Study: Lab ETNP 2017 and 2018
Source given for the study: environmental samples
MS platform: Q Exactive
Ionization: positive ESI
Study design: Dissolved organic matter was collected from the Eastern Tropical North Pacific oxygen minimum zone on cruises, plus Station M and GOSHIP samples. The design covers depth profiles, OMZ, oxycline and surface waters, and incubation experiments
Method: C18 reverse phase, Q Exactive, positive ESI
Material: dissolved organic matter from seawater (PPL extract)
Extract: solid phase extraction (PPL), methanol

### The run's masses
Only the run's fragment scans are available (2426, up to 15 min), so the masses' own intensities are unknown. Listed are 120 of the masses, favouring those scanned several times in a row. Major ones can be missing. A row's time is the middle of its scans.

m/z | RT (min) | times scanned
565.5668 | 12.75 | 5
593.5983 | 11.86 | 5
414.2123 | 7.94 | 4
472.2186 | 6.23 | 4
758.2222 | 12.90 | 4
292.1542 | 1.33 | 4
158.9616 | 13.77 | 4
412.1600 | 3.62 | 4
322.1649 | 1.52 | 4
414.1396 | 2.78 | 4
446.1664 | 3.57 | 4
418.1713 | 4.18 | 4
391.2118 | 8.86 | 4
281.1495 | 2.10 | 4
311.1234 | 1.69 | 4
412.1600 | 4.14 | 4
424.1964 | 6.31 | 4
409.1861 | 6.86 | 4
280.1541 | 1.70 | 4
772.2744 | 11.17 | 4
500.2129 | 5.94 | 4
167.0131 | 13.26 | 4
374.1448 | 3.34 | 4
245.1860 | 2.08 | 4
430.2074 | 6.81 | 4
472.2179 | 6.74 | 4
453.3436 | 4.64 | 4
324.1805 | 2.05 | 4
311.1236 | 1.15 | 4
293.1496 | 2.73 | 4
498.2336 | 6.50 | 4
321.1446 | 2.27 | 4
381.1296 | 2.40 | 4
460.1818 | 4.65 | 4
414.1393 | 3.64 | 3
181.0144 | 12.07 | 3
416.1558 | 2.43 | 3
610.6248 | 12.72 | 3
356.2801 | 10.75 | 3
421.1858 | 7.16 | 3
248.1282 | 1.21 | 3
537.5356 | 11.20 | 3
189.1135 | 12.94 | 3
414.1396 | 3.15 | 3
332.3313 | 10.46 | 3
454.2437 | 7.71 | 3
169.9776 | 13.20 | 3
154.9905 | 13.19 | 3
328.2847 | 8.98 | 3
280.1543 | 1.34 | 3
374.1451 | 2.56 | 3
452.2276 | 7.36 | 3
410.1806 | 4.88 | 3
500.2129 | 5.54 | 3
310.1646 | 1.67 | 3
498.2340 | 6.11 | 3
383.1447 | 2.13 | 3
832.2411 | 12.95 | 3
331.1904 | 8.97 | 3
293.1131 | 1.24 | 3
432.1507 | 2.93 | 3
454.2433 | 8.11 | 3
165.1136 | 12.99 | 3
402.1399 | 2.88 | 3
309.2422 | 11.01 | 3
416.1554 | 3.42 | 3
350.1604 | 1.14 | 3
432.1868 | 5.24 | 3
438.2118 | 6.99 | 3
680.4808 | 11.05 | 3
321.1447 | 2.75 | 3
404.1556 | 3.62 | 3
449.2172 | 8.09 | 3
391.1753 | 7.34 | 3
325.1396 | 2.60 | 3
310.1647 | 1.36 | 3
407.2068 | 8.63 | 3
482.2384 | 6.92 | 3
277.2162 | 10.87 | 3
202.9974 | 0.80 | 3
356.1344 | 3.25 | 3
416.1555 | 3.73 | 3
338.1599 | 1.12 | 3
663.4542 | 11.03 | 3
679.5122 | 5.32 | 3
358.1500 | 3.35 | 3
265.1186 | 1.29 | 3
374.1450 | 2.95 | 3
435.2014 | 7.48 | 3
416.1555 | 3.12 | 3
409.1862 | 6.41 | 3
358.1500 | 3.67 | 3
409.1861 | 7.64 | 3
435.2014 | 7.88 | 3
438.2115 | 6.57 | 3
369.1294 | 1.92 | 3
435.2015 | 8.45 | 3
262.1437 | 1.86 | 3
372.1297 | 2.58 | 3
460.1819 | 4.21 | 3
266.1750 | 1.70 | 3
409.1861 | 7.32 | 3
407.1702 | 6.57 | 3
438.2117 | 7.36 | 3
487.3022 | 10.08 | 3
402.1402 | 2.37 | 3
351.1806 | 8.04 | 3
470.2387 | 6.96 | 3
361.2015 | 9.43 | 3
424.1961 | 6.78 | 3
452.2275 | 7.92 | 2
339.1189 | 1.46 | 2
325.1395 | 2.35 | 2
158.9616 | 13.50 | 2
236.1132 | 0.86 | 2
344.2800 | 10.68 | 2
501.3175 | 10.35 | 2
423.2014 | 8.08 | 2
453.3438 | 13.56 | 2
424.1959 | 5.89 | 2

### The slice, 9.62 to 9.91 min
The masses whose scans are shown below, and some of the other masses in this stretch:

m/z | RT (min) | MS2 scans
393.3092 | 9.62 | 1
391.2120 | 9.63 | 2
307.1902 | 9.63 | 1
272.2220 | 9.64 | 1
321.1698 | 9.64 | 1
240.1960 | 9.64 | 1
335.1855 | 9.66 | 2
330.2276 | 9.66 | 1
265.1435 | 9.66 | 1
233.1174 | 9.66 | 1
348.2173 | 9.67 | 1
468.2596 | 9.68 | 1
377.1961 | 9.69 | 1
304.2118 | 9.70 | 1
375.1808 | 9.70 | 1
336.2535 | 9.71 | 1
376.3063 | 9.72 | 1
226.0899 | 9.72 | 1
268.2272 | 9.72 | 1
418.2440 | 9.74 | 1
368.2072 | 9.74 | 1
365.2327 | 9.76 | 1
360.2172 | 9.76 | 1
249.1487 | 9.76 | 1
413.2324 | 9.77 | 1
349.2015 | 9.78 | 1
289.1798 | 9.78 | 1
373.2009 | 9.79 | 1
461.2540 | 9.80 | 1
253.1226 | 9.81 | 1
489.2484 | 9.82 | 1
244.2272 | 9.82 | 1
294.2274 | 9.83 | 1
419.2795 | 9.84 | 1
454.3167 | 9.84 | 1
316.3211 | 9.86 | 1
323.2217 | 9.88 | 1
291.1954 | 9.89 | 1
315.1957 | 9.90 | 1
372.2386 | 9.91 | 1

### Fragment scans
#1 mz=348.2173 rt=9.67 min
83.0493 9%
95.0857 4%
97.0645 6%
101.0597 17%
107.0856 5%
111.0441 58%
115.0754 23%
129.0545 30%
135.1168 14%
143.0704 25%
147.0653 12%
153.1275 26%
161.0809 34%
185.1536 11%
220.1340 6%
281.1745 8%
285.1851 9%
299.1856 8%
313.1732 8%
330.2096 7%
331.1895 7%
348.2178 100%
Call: Ion formula C20H30NO4+; adduct and structure open.

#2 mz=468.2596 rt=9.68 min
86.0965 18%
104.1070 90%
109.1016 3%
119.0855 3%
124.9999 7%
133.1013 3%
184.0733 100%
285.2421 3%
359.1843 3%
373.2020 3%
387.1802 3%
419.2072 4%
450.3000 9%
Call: Low-mass fragments fit 104.1070 C5H14NO+, 86.0965 C5H12N+. Candidate ion formulas, none certain: C24H38NO8+, score 0.66. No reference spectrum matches.

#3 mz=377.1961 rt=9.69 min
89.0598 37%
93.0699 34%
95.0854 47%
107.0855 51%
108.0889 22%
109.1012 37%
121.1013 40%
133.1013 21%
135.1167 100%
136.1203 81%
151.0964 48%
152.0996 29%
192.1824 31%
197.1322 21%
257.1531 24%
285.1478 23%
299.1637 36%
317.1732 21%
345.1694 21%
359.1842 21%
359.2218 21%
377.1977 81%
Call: Losses from the precursor: CH4O to 345.1694, C6H12O6 to 197.1322. Ion C21H29O6+, likely [M+H]+ of C21H28O6; structure open.

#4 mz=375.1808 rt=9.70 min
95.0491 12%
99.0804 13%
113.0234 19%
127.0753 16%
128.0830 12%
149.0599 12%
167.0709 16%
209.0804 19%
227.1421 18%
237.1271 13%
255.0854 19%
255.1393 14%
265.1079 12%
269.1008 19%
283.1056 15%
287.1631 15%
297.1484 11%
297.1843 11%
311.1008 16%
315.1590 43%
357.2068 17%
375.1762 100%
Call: Losses from the precursor: C2H4O2 to 315.1590. Low-mass fragments fit 167.0709 C9H11O3+, 127.0753 C7H11O2+, 113.0234 C5H5O3+, 99.0804 C6H11O+, 95.0491 C6H7O+. No formula scored well. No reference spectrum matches.

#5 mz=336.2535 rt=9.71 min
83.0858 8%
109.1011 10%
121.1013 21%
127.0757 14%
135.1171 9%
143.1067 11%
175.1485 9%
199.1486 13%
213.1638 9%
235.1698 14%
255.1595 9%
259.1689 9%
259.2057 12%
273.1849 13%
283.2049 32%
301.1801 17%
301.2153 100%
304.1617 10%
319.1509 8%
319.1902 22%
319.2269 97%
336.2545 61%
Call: Ion formula C20H34NO3+; adduct and structure open.

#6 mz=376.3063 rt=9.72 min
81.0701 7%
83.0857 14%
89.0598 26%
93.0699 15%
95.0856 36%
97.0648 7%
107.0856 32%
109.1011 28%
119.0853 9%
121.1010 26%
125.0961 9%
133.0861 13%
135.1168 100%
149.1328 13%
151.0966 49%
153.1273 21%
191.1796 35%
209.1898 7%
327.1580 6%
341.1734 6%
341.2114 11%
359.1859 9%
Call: Ion C20H42NO5+, likely [M+NH4]+ of C20H38O5; structure open.

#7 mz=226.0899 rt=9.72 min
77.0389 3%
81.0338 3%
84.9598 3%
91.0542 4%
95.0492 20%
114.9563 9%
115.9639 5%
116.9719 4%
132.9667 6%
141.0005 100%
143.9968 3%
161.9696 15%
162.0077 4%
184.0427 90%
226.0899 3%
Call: Ion C11H16NO2S+, likely [M+H]+ of C11H15NO2S; structure open. Likely class: Benzene and substituted derivatives.
Ranked candidates for C11H15NO2S [M+H]+: N-pent-4-en-2-ylbenzenesulfonamide, C=CCC(C)NS(=O)(=O)c1ccccc1 16%; none of these 84%

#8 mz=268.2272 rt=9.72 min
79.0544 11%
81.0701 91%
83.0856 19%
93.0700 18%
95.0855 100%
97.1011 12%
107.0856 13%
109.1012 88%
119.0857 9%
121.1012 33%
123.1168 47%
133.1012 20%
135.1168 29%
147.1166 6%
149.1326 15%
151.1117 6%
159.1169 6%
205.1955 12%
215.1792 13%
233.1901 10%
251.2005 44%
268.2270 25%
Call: Ion formula C16H30NO2+; adduct and structure open.

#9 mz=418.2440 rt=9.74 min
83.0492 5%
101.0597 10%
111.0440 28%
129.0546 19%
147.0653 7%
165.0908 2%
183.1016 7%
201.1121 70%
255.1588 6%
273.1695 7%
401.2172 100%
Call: Ion formula C20H36NO8+; adduct and structure open. Likely class: Carboxylic acids and derivatives.

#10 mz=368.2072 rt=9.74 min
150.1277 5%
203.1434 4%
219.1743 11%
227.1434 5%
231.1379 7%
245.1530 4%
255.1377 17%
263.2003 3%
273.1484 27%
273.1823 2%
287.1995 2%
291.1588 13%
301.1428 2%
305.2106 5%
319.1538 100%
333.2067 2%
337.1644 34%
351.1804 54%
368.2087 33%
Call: Ion C19H30NO6+, likely [M+NH4]+ of C19H26O6; structure open.

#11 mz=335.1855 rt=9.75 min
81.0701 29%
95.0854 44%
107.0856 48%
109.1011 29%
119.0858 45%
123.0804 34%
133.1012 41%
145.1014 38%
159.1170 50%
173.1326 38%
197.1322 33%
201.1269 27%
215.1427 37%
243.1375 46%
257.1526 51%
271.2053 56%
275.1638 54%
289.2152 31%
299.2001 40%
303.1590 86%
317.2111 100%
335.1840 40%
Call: Losses from the precursor: CH4O to 303.1590, C2H4O2 to 275.1638, C6H10O5 to 173.1326. Ion formula C19H27O5+; adduct and structure open.

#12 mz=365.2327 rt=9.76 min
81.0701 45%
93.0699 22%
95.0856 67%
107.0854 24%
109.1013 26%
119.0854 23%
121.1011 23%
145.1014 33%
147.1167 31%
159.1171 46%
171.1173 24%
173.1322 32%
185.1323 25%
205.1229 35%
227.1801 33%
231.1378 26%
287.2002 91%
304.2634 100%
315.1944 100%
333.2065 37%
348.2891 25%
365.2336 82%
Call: Losses from the precursor: CH4O to 333.2065. Ion C21H33O5+, likely [M+H]+ of C21H32O5; structure open.

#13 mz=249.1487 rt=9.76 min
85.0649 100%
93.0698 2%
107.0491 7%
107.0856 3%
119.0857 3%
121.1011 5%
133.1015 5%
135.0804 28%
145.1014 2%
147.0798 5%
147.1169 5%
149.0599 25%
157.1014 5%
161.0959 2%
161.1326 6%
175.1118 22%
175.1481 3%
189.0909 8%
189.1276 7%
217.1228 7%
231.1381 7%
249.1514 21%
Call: Ion formula C15H21O3+; adduct and structure open.

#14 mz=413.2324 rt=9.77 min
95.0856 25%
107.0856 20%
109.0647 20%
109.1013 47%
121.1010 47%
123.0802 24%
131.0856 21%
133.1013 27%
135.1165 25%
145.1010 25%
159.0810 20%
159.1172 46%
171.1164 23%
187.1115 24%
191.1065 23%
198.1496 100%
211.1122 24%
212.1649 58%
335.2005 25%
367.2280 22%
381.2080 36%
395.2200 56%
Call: Losses from the precursor: CH2O2 to 367.2280. Low-mass fragments fit 159.1172 C12H15+, 135.1165 C10H15+, 133.1013 C10H13+, 121.1010 C9H13+, 109.1013 C8H13+. No formula scored well. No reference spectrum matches.

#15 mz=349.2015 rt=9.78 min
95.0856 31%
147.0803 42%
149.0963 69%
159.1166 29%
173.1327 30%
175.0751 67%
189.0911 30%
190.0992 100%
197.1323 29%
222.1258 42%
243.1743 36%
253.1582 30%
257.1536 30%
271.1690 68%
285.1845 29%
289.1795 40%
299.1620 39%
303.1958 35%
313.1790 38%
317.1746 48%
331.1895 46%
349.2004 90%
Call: Ion C20H29O5+, likely [M+H]+ of C20H28O5; structure open.

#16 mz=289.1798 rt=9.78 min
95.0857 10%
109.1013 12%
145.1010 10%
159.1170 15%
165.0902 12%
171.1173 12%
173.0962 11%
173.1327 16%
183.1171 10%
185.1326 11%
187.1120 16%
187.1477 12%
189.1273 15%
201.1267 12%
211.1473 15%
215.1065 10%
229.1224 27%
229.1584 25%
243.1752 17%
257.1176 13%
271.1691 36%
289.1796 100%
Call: Ion formula C18H25O3+; adduct and structure open.

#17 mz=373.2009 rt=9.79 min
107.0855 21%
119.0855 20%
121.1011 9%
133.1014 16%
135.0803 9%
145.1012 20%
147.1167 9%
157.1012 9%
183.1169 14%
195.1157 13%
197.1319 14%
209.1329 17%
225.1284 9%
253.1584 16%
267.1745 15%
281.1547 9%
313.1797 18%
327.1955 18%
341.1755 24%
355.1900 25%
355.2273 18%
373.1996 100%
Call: Ion formula C22H29O5+; adduct and structure open.

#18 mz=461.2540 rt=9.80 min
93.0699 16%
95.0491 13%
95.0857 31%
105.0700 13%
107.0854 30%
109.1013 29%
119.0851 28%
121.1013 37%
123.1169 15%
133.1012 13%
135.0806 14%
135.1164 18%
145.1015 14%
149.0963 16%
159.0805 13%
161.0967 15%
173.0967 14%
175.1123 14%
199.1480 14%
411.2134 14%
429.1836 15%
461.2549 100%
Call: Ion C26H37O7+, likely [M+H]+ of C26H36O7; structure open.

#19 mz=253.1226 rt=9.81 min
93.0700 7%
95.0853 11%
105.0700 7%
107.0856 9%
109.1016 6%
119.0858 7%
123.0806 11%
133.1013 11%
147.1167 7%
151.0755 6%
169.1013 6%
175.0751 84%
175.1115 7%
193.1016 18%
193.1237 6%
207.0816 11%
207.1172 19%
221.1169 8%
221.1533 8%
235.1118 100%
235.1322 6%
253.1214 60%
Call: Losses from the precursor: H2O to 235.1118, CH2O2 to 207.1172, C2H4O2 to 193.1016, C6H6 to 175.0751. Ion formula C17H17O2+; adduct and structure open. A better scan would help confirm this.

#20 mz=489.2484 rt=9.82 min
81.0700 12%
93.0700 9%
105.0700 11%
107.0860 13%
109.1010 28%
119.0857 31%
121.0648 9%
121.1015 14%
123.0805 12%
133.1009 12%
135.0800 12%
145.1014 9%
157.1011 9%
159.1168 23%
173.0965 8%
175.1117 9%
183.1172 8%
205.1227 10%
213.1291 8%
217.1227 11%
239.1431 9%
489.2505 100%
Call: Best ion formula, uncertain: C27H37O8+.

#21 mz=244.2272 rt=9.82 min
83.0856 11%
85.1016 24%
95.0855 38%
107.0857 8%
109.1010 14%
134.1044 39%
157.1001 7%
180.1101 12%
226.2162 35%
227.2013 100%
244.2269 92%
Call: Losses from the precursor: NH3 to 227.2013, H2O to 226.2162. Tentatively N-(3-hydroxypropyl)undecanamide, CCCCCCCCCCC(=O)NCCCO or a related isomer (C14H29NO2, [M+H]+). Likely class: Organonitrogen compounds.

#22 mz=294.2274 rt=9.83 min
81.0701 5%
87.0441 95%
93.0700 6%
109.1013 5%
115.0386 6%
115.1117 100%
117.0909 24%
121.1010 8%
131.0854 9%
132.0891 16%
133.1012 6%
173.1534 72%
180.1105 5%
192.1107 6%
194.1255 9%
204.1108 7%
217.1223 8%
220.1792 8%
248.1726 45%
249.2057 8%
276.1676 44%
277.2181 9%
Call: Ion C14H32NO5+, likely [M+NH4]+ of C14H28O5; structure open.
Ranked candidates for C14H28O5 [M+NH4]+: 2-[2-(2-butoxypropoxy)propoxy]propyl formate, CCCCOC(C)COC(C)COC(C)COC=O 9%; CCCCOCC(C)OCC(C)OCC(C)OC=O (in silico) 7%; CCCCOCCCOCCCOCCCOC=O (in silico) 3%; 2-[2-(2-butan-2-yloxypropoxy)propoxy]propyl formate, CCC(C)OC(C)COC(C)COC(C)COC=O 3%; none of these 78%

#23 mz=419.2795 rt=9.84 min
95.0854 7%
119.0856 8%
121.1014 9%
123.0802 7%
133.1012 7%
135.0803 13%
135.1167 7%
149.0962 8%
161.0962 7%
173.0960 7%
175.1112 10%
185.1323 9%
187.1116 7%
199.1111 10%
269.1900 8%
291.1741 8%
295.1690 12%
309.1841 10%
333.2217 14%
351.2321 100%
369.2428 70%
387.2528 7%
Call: Ion C25H39O5+, likely [M+H]+ of C25H38O5; structure open.

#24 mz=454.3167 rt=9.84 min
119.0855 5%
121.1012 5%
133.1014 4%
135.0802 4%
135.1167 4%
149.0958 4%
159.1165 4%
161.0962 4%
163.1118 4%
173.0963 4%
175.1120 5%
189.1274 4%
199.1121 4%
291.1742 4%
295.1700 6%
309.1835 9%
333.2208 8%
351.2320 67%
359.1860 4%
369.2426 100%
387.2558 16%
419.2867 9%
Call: Ion C25H44NO6+, likely [M+NH4]+ of C25H40O6; structure open.

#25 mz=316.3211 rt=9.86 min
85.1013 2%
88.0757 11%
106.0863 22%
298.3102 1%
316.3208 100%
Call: Ion formula C19H42NO2+; adduct and structure open.

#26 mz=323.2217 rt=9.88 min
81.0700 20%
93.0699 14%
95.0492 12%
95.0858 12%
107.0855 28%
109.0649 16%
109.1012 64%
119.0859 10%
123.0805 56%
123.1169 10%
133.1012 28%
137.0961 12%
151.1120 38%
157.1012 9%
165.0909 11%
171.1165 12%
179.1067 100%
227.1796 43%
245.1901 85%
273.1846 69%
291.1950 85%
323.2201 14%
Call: Best ion formula, uncertain: C19H31O4+.

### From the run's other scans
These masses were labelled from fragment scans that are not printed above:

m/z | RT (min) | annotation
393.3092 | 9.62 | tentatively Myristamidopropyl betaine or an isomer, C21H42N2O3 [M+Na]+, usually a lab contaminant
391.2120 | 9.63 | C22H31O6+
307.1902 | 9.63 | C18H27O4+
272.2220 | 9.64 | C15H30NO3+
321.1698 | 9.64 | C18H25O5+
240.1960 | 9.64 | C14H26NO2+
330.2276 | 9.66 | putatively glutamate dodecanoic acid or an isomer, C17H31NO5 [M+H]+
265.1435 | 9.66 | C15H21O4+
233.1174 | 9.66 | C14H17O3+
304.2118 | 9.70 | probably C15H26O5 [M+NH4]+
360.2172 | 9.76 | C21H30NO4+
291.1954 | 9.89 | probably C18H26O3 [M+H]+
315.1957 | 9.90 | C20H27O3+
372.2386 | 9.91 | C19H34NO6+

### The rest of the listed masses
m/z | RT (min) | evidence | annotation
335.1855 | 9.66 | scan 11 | C19H27O5+
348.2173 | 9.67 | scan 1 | C20H30NO4+
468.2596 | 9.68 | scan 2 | unknown
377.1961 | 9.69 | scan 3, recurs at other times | probably C21H28O6 [M+H]+ (perhaps background, or a peak's tail)
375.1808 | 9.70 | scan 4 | unknown
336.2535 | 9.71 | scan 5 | C20H34NO3+
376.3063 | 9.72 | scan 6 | probably C20H38O5 [M+NH4]+
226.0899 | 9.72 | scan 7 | probably C11H15NO2S [M+H]+
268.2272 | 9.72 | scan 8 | C16H30NO2+
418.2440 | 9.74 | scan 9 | C20H36NO8+
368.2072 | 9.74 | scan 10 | probably C19H26O6 [M+NH4]+
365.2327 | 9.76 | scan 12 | probably C21H32O5 [M+H]+
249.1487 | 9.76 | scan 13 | C15H21O3+
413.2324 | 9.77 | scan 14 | unknown
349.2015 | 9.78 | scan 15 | probably C20H28O5 [M+H]+
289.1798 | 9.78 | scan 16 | C18H25O3+
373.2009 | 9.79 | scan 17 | C22H29O5+
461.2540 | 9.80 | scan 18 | probably C26H36O7 [M+H]+
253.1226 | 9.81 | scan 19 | probably C17H17O2+
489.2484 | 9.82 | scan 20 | tentatively C27H37O8+
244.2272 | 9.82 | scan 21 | tentatively N-(3-hydroxypropyl)undecanamide or an isomer, C14H29NO2 [M+H]+
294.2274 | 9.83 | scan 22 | probably C14H28O5 [M+NH4]+
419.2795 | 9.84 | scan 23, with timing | probably [M+H-H2O]+ of the molecule that gives 454.3167 (C25H40O6)
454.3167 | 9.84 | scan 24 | probably C25H40O6 [M+NH4]+
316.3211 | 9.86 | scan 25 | C19H42NO2+
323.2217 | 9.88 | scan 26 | tentatively C19H31O4+

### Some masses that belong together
- At 9.84 min, 2 masses probably come from one molecule, C25H40O6: 454.3167 [M+NH4]+ and 419.2795 [M+H-H2O]+.